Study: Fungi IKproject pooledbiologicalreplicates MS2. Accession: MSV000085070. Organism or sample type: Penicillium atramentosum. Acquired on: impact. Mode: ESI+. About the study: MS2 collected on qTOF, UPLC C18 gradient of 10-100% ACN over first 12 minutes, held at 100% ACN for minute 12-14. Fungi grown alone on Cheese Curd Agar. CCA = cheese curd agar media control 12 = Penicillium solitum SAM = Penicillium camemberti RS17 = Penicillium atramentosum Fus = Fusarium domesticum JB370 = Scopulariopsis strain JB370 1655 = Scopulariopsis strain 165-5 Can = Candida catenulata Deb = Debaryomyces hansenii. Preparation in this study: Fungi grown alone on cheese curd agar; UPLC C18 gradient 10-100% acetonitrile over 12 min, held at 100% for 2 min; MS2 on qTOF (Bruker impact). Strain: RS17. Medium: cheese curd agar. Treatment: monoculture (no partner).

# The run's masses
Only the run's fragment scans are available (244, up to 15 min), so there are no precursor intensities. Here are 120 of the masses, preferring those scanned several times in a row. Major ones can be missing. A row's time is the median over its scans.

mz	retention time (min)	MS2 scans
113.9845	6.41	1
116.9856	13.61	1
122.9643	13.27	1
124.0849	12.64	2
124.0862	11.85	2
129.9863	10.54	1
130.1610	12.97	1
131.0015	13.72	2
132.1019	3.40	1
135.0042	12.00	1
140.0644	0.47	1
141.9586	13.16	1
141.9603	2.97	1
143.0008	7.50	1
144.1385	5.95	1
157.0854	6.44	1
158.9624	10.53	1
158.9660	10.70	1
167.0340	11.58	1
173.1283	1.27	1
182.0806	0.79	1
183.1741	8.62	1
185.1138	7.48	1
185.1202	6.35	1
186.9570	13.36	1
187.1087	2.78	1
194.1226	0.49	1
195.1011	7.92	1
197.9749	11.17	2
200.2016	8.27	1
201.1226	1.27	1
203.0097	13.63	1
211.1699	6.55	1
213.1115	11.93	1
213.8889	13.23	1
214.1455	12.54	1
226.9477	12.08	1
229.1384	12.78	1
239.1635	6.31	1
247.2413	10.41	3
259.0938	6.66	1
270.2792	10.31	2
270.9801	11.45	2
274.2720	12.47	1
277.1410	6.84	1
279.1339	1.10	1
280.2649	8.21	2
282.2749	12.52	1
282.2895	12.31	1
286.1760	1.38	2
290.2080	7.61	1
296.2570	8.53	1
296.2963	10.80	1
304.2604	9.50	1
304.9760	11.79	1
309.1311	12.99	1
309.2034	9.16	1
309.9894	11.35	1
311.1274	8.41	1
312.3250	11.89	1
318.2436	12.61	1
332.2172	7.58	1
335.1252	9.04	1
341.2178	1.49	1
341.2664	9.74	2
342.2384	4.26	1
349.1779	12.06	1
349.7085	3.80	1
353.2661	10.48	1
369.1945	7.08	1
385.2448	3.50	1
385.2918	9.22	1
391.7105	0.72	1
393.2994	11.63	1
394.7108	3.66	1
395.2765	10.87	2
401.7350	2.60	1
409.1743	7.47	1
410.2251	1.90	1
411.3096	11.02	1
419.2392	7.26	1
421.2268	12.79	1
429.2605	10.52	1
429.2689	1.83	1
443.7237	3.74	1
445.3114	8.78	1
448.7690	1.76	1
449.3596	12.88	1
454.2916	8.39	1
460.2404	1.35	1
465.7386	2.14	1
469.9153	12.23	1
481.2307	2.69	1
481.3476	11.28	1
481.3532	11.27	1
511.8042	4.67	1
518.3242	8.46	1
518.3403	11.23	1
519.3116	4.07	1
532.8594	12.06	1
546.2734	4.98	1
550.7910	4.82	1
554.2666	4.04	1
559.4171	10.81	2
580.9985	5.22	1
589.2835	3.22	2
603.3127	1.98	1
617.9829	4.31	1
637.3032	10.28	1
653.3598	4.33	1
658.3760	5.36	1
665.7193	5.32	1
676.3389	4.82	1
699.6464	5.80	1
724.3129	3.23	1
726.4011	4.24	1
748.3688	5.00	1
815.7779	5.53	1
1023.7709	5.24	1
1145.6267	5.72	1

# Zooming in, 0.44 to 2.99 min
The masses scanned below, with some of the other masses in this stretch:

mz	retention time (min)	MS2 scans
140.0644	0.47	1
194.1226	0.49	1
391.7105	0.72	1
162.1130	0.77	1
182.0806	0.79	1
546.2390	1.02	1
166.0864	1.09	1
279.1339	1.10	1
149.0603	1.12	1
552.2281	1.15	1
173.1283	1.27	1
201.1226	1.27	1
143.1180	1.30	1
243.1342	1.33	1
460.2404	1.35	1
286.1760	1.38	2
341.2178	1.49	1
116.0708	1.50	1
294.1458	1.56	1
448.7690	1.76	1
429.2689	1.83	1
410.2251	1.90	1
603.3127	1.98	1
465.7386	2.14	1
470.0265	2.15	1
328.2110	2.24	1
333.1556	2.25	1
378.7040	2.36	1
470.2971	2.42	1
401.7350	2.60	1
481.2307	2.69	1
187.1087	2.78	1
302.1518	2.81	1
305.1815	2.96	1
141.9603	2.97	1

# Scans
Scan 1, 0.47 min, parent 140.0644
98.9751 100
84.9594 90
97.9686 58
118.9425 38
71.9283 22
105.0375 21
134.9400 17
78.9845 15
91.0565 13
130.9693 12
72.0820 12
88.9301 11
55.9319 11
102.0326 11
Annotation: Formula: undetermined. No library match.

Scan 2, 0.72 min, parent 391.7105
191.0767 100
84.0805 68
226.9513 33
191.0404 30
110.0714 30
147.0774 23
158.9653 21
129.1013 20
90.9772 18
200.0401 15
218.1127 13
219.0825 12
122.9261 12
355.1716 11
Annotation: Low-mass fragments fit 84.0805 C5H10N+. Commonly read as 84.0805 (lysine or pipecolate immonium), though other structures fit. Formula: undetermined. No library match.

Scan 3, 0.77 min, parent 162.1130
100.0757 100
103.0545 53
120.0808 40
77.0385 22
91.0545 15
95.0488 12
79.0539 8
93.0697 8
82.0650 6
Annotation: Composition C7H16NO3+; not identified further.
Annotated peaks: 77.0385: C6H5+; 79.0539: C6H7+; 82.0650: C5H8N+; 91.0545: C7H7+; 95.0488: C6H7O+; 100.0757: C5H10NO+ (loss of C2H6O2)

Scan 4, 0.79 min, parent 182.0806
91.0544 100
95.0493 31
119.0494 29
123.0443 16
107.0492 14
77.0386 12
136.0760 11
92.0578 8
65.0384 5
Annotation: Putatively Tyrosine (C9H11NO3, [M+H]+): NC(Cc1ccc(O)cc1)C(=O)O. (Carboxylic acids and derivatives).
Annotated peaks: 65.0384: C5H5+; 77.0386: C6H5+ phenyl; 91.0544: C7H7+ benzyl/tropylium; 95.0493: C6H7O+ (*c1ccc(O)cc1); 107.0492: C7H7O+ hydroxybenzyl; 119.0494: C8H7O+ (loss of CH5NO2); 123.0443: C7H7O2+ (loss of C2H5NO); 136.0760: C8H10NO+ tyrosine immonium

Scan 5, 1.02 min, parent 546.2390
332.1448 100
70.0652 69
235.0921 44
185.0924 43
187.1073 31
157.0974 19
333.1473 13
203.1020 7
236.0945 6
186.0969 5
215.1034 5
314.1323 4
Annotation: Likely formula C22H35N5O11 ([M+H]+, ion C22H36N5O11+). Likely class: Polypeptides.
Annotated peaks: 70.0652: C4H8N+; 157.0974: C7H13N2O2+; 185.0924: C8H13N2O3+; 215.1034: C9H15N2O4+; 314.1323: C8H20N5O8+
Possible structures for C22H35N5O11 [M+H]+ (probability): CC(C)C(NC(=O)C(N)CC(=O)O)C(=O)N1CCCC1C(=O)NC(CO)C(=O)NC(CCC(=O)O)C(=O)O (in silico) (0.22); not listed (0.78)

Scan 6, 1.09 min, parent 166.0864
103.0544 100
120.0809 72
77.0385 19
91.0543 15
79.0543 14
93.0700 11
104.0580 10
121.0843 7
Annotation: Neutral formula C9H11NO2 ([M+H]+); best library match Phenylalanine, SMILES NC(Cc1ccccc1)C(=O)O. (Organic acids and derivatives / Carboxylic acids and derivatives).
Annotated peaks: 77.0385: C6H5+ phenyl; 79.0543: C6H7+ (*c1ccccc1); 91.0543: C7H7+ benzyl/tropylium; 93.0700: C7H9+ (*Cc1ccccc1); 103.0544: C8H7+ (loss of CH5NO2); 120.0809: C8H10N+ phenylalanine immonium

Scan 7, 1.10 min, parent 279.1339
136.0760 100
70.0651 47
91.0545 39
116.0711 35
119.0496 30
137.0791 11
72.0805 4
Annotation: [M+H]+, C14H18N2O4, NC(Cc1ccc(O)cc1)C(=O)N1CCCC1C(=O)O, tyrosyl-proline [level 2]. Belongs to Organic acids and derivatives > Carboxylic acids and derivatives.
Annotated peaks: 70.0651: C4H8N+ pyrrolinium (proline/pyrrolidine immonium); 91.0545: C7H7+ benzyl/tropylium; 116.0711: C5H10NO2+ (*N1CCCC1C(=O)O); 119.0496: C8H7O+; 136.0760: C8H10NO+ tyrosine immonium

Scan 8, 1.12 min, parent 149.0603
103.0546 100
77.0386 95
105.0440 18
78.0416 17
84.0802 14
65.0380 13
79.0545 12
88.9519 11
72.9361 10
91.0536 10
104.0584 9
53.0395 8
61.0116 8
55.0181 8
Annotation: Precursor loses CH2O2 to 103.0546. Low-mass fragments fit 103.0546 C8H7+, 84.0802 C5H10N+, 79.0545 C6H7+, 77.0386 C6H5+, 55.0181 C3H3O+, 53.0395 C4H5+. Formula: undetermined. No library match.

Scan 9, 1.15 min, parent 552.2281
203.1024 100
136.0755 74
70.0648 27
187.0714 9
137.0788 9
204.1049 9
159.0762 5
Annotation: [M+H]+ of C24H33N5O10; a weak lead is CC(NC(=O)C(N)CC(=O)O)C(=O)NC(Cc1ccc(O)cc1)C(=O)N1CCCC1C(=O)NC(CO)C(=O)O or something close to it. Likely class: Polypeptides.
Annotated peaks: 70.0648: C4H8N+; 136.0755: C8H10NO+; 159.0762: C6H11N2O3+; 187.0714: C7H11N2O4+; 203.1024: C8H15N2O4+
Possible structures for C24H33N5O10 [M+H]+ (probability): CC(NC(=O)C(N)CC(=O)O)C(=O)NC(Cc1ccc(O)cc1)C(=O)N1CCCC1C(=O)NC(CO)C(=O)O (0.24); NCC(=O)NC(CCC(=O)O)C(=O)NC(Cc1ccc(O)cc1)C(=O)N1CCCC1C(=O)NC(CO)C(=O)O (in silico) (0.03); not listed (0.73)

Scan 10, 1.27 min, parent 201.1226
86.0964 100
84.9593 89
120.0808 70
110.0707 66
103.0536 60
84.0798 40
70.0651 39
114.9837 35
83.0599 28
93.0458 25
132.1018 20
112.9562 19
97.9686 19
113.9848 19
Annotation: Low-mass fragments fit 86.0964 C5H12N+, 70.0651 C4H8N+. Commonly read as 86.0964 (leucine or isoleucine immonium), 70.0651 (proline immonium), though other structures fit. Formula: undetermined. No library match.

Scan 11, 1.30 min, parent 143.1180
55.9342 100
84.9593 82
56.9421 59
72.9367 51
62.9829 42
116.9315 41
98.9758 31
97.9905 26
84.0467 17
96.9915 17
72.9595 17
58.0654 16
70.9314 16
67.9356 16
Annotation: Best ion formula, uncertain: C7H15N2O+. Some main peaks are unassigned, so the spectrum may be mixed.

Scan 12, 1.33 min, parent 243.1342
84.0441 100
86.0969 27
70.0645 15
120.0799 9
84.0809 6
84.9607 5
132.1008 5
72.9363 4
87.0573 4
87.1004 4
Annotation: Likely formula C11H18N2O4 ([M+H]+, ion C11H19N2O4+). Likely class: Carboxylic acids and derivatives.
Annotated peaks: 70.0645: C4H8N+; 84.0441: C4H6NO+; 84.0809: C5H10N+; 86.0969: C5H12N+
Possible structures for C11H18N2O4 [M+H]+ (probability): Pyroglutamylleucine, CC(C)CC(NC(=O)C1CCC(=O)N1)C(=O)O (0.22); CC=C(NC=O)C(=O)NC(CC(C)C)C(=O)O (in silico) (0.05); not listed (0.73)

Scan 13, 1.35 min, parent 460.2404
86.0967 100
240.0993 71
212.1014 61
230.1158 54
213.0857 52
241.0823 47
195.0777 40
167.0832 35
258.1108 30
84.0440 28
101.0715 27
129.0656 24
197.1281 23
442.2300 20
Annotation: Likely formula C19H33N5O8 ([M+H]+, ion C19H34N5O8+). Likely class: Polypeptides.
Annotated peaks: 84.0440: C4H6NO+; 86.0967: C5H12N+; 101.0715: C4H9N2O+; 129.0656: C5H9N2O2+; 167.0832: C8H11N2O2+; 195.0777: C9H11N2O3+; 197.1281: C10H17N2O2+; 240.0993: C10H14N3O4+; 241.0823: C10H13N2O5+; 442.2300: C19H32N5O7+ (loss of H2O)

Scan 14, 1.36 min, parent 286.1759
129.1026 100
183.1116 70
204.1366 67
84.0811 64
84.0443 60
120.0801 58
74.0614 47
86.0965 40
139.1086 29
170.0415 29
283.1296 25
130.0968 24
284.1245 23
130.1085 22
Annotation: Low-mass fragments fit 130.0968 C5H12N3O+, 86.0965 C5H12N+, 84.0811 C5H10N+, 84.0443 C4H6NO+, 74.0614 C3H8NO+. Commonly read as 86.0965 (leucine or isoleucine immonium), 84.0811 (lysine or pipecolate immonium), 84.0443 (glutamate or glutamine fragment), though other structures fit. Formula: undetermined. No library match.

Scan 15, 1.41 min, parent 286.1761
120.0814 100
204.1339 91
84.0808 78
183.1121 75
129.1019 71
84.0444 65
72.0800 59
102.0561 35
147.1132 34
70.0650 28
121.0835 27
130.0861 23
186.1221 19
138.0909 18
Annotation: Likely formula C13H23N3O4 ([M+H]+, ion C13H24N3O4+). A better scan would help confirm this.
Annotated peaks: 70.0650: C4H8N+; 72.0800: C4H10N+; 84.0444: C4H6NO+; 84.0808: C5H10N+; 102.0561: C4H8NO2+; 120.0814: C8H10N+; 129.1019: C6H13N2O+; 130.0861: C6H12NO2+; 138.0909: C8H12NO+; 147.1132: C6H15N2O2+; 183.1121: C9H15N2O2+; 204.1339: C8H18N3O3+ (loss of C5H6O)
Possible structures for C13H23N3O4 [M+H]+ (probability): Gly-Pro-Ile, CCC(C)C(NC(=O)C1CCCN1C(=O)CN)C(=O)O (0.22); Gly-Pro-Leu, CC(C)CC(NC(=O)C1CCCN1C(=O)CN)C(=O)O (0.10); Ile-Pro-Gly, CCC(C)C(N)C(=O)N1CCCC1C(=O)NCC(=O)O (0.05); Pro-Gly-Ile, CCC(C)C(NC(=O)CNC(=O)C1CCCN1)C(=O)O (0.04); not listed (0.59)

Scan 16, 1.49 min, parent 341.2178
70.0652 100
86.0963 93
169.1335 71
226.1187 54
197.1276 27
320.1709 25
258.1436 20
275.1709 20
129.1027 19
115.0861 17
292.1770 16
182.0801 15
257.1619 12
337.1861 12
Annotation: Low-mass fragments fit 115.0861 C5H11N2O+, 86.0963 C5H12N+, 70.0652 C4H8N+. Commonly read as 86.0963 (leucine or isoleucine immonium), 70.0652 (proline immonium), though other structures fit. Tentative formulas, best first: C16H29N4O4+ 0.09. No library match.

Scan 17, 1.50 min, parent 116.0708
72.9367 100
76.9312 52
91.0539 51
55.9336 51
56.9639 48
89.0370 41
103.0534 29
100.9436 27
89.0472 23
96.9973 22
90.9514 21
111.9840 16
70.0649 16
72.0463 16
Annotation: Likely formula C5H9NO2 ([M+H]+, ion C5H10NO2+). Some main peaks are unassigned, so the spectrum may be mixed.

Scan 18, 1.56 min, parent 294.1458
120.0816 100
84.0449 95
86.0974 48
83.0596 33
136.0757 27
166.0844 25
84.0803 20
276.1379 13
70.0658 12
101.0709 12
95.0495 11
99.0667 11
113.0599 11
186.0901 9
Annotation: Best ion formula, uncertain: C14H20N3O4+. Likely class: Carboxylic acids and derivatives.
Annotated peaks: 70.0658: C4H8N+; 83.0596: C4H7N2+; 84.0449: C4H6NO+; 84.0803: C5H10N+; 86.0974: C5H12N+; 95.0495: C6H7O+; 101.0709: C4H9N2O+; 113.0599: C6H9O2+; 120.0816: C8H10N+; 136.0757: C8H10NO+

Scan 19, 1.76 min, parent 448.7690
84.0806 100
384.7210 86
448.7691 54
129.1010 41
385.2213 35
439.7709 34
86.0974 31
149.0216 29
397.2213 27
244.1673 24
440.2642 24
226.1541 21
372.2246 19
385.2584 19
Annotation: Low-mass fragments fit 86.0974 C5H12N+, 84.0806 C5H10N+. Commonly read as 86.0974 (leucine or isoleucine immonium), 84.0806 (lysine or pipecolate immonium), though other structures fit. Formula: undetermined. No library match.

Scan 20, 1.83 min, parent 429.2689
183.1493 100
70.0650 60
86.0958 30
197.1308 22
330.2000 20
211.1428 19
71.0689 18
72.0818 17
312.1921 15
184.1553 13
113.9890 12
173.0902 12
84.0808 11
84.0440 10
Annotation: Low-mass fragments fit 86.0958 C5H12N+, 84.0808 C5H10N+, 72.0818 C4H10N+, 70.0650 C4H8N+. Commonly read as 70.0650 (proline immonium), though other structures fit. Formula: undetermined. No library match.

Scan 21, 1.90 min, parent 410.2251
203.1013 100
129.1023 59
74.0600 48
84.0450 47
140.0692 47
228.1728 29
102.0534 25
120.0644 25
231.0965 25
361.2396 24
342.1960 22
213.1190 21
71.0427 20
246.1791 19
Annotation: Low-mass fragments fit 84.0450 C4H6NO+, 74.0600 C3H8NO+. Commonly read as 84.0450 (glutamate or glutamine fragment), though other structures fit. Formula: undetermined. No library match.

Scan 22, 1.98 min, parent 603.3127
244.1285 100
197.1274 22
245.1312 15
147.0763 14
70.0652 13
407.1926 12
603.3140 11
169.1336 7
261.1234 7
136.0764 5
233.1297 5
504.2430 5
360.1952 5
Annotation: Likely CC(C)C(N)C(=O)N1CCCC1C(=O)NC(Cc1ccc(O)cc1)C(=O)N1CCCC1C(=O)NC(CCC(N)=O)C(=O)O or a close isomer (C29H42N6O8, [M+H]+). Likely class: Polypeptides.
Annotated peaks: 70.0652: C4H8N+; 136.0764: C8H10NO+; 147.0763: C5H11N2O3+; 169.1336: C9H17N2O+; 197.1274: C8H15N5O+•; 233.1297: C13H17N2O2+; 261.1234: C14H17N2O3+; 603.3140: precursor

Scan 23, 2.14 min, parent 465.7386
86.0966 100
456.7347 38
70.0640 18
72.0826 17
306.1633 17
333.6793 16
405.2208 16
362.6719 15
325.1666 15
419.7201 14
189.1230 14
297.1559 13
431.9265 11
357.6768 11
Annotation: Low-mass fragments fit 86.0966 C5H12N+. Commonly read as 86.0966 (leucine or isoleucine immonium), though other structures fit. Formula: undetermined. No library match.

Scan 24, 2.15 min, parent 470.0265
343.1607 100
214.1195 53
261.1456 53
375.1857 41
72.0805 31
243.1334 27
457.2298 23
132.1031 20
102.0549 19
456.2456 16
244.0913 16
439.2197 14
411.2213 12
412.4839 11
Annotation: Low-mass fragments fit 132.1031 C6H14NO2+, 102.0549 C4H8NO2+, 72.0805 C4H10N+. Formula: undetermined. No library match.

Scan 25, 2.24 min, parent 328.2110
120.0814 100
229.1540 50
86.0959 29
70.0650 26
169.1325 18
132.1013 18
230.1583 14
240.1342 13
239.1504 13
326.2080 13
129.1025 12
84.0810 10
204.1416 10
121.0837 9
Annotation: Low-mass fragments fit 120.0814 C8H10N+, 86.0959 C5H12N+, 84.0810 C5H10N+, 70.0650 C4H8N+. Commonly read as 120.0814 (phenylalanine immonium), 86.0959 (leucine or isoleucine immonium), 70.0650 (proline immonium), though other structures fit. Formula: undetermined. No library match.

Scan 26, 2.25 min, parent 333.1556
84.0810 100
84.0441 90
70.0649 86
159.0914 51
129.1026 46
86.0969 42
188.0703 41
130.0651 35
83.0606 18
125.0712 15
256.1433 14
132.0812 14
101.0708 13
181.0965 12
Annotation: Best ion formula, uncertain: C16H21N4O4+.
Annotated peaks: 70.0649: C4H8N+; 83.0606: C4H7N2+; 84.0441: C4H6NO+; 84.0810: C5H10N+; 86.0969: C5H12N+; 101.0708: C4H9N2O+; 125.0712: C6H9N2O+; 129.1026: C6H13N2O+; 130.0651: C9H8N+; 132.0812: C9H10N+; 159.0914: C10H11N2+; 181.0965: C9H13N2O2+; 188.0703: C11H10NO2+
Possible structures for C16H20N4O4 [M+H]+ (probability): Glutaminyl-tryptophan, NC(=O)CCC(N)C(=O)NC(Cc1c[nH]c2ccccc12)C(=O)O (0.22); NC(=O)C(N)CCC(=O)NC(Cc1c[nH]c2ccccc12)C(=O)O (0.14); tryptophylglutamine, NC(=O)CCC(NC(=O)C(N)Cc1c[nH]c2ccccc12)C(=O)O (0.03); not listed (0.61)

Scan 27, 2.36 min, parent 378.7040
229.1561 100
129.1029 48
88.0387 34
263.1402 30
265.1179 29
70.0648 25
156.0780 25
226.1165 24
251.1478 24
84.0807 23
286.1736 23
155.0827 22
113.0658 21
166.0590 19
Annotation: Low-mass fragments fit 88.0387 C3H6NO2+, 84.0807 C5H10N+, 70.0648 C4H8N+. Commonly read as 84.0807 (lysine or pipecolate immonium), 70.0648 (proline immonium), though other structures fit. Formula: undetermined. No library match.

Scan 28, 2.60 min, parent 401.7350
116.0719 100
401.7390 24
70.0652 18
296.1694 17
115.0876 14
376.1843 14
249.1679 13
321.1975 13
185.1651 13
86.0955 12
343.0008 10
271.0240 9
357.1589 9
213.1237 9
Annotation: Low-mass fragments fit 116.0719 C5H10NO2+, 115.0876 C5H11N2O+, 70.0652 C4H8N+. Commonly read as 70.0652 (proline immonium), though other structures fit. Formula: undetermined. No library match.

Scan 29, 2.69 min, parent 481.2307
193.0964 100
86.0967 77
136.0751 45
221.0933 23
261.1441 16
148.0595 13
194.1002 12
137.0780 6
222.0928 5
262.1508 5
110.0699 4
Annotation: Likely formula C22H32N4O8 ([M+H]+, ion C22H33N4O8+). Likely class: Polypeptides.
Annotated peaks: 86.0967: C5H12N+; 193.0964: C10H13N2O2+; 221.0933: C11H13N2O3+; 222.0928: C15H12NO+; 261.1441: C11H21N2O5+
Possible structures for C22H32N4O8 [M+H]+ (probability): CC(C)CC(NC(=O)C(Cc1ccc(O)cc1)NC(=O)CN)C(=O)NC(CCC(=O)O)C(=O)O (in silico) (0.17); not listed (0.83)

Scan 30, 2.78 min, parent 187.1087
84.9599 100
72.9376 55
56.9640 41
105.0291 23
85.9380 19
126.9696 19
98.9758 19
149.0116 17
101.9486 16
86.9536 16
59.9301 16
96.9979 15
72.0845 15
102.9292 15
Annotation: Formula: undetermined. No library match.

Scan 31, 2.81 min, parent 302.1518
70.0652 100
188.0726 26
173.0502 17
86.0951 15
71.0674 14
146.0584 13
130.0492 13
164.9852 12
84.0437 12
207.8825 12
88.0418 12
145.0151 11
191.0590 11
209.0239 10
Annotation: Low-mass fragments fit 70.0652 C4H8N+. Commonly read as 70.0652 (proline immonium), though other structures fit. Tentative formulas, best first: C14H25NO4P+ 0.29. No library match.

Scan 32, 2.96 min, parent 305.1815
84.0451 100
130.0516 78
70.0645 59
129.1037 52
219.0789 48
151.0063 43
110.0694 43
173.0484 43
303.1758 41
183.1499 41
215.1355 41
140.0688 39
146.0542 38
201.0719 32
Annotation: Low-mass fragments fit 129.1037 C6H13N2O+, 84.0451 C4H6NO+, 70.0645 C4H8N+. Commonly read as 84.0451 (glutamate or glutamine fragment), 70.0645 (proline immonium), though other structures fit. Formula: undetermined. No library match.

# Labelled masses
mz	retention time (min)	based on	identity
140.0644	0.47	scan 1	unknown
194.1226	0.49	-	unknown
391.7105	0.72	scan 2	unknown
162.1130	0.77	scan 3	C7H16NO3+
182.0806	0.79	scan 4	putatively Tyrosine, C9H11NO3 [M+H]+
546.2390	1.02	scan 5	probably C22H35N5O11 [M+H]+
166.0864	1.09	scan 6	putatively Phenylalanine, C9H11NO2 [M+H]+
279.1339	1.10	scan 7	putatively tyrosyl-proline, C14H18N2O4 [M+H]+
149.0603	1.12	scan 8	unknown
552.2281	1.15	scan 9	tentatively CC(NC(=O)C(N)CC(=O)O)C(=O)NC(Cc1ccc(O)cc1)C(=O)N1CCCC1C(=O)NC(CO)C(=O)O or an isomer, C24H33N5O10 [M+H]+
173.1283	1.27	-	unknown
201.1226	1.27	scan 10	unknown
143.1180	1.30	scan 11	tentatively C7H15N2O+ (the spectrum may be mixed)
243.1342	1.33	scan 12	probably C11H18N2O4 [M+H]+
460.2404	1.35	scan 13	probably C19H33N5O8 [M+H]+
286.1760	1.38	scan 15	probably C13H23N3O4 [M+H]+
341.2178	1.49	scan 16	unknown
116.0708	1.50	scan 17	probably C5H9NO2 [M+H]+ (the spectrum may be mixed)
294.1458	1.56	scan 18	tentatively C14H20N3O4+
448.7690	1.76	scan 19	unknown
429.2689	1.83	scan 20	unknown
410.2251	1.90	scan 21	unknown
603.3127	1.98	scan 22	likely CC(C)C(N)C(=O)N1CCCC1C(=O)NC(Cc1ccc(O)cc1)C(=O)N1CCCC1C(=O)NC(CCC(N)=O)C(=O)O or an isomer, C29H42N6O8 [M+H]+
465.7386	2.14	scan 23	unknown
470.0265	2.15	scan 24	unknown
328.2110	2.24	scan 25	unknown
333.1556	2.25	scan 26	tentatively C16H21N4O4+
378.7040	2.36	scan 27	unknown
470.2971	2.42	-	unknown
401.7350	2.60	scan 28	unknown
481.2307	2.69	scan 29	probably C22H32N4O8 [M+H]+
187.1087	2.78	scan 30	unknown
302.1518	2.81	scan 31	unknown
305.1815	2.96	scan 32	unknown
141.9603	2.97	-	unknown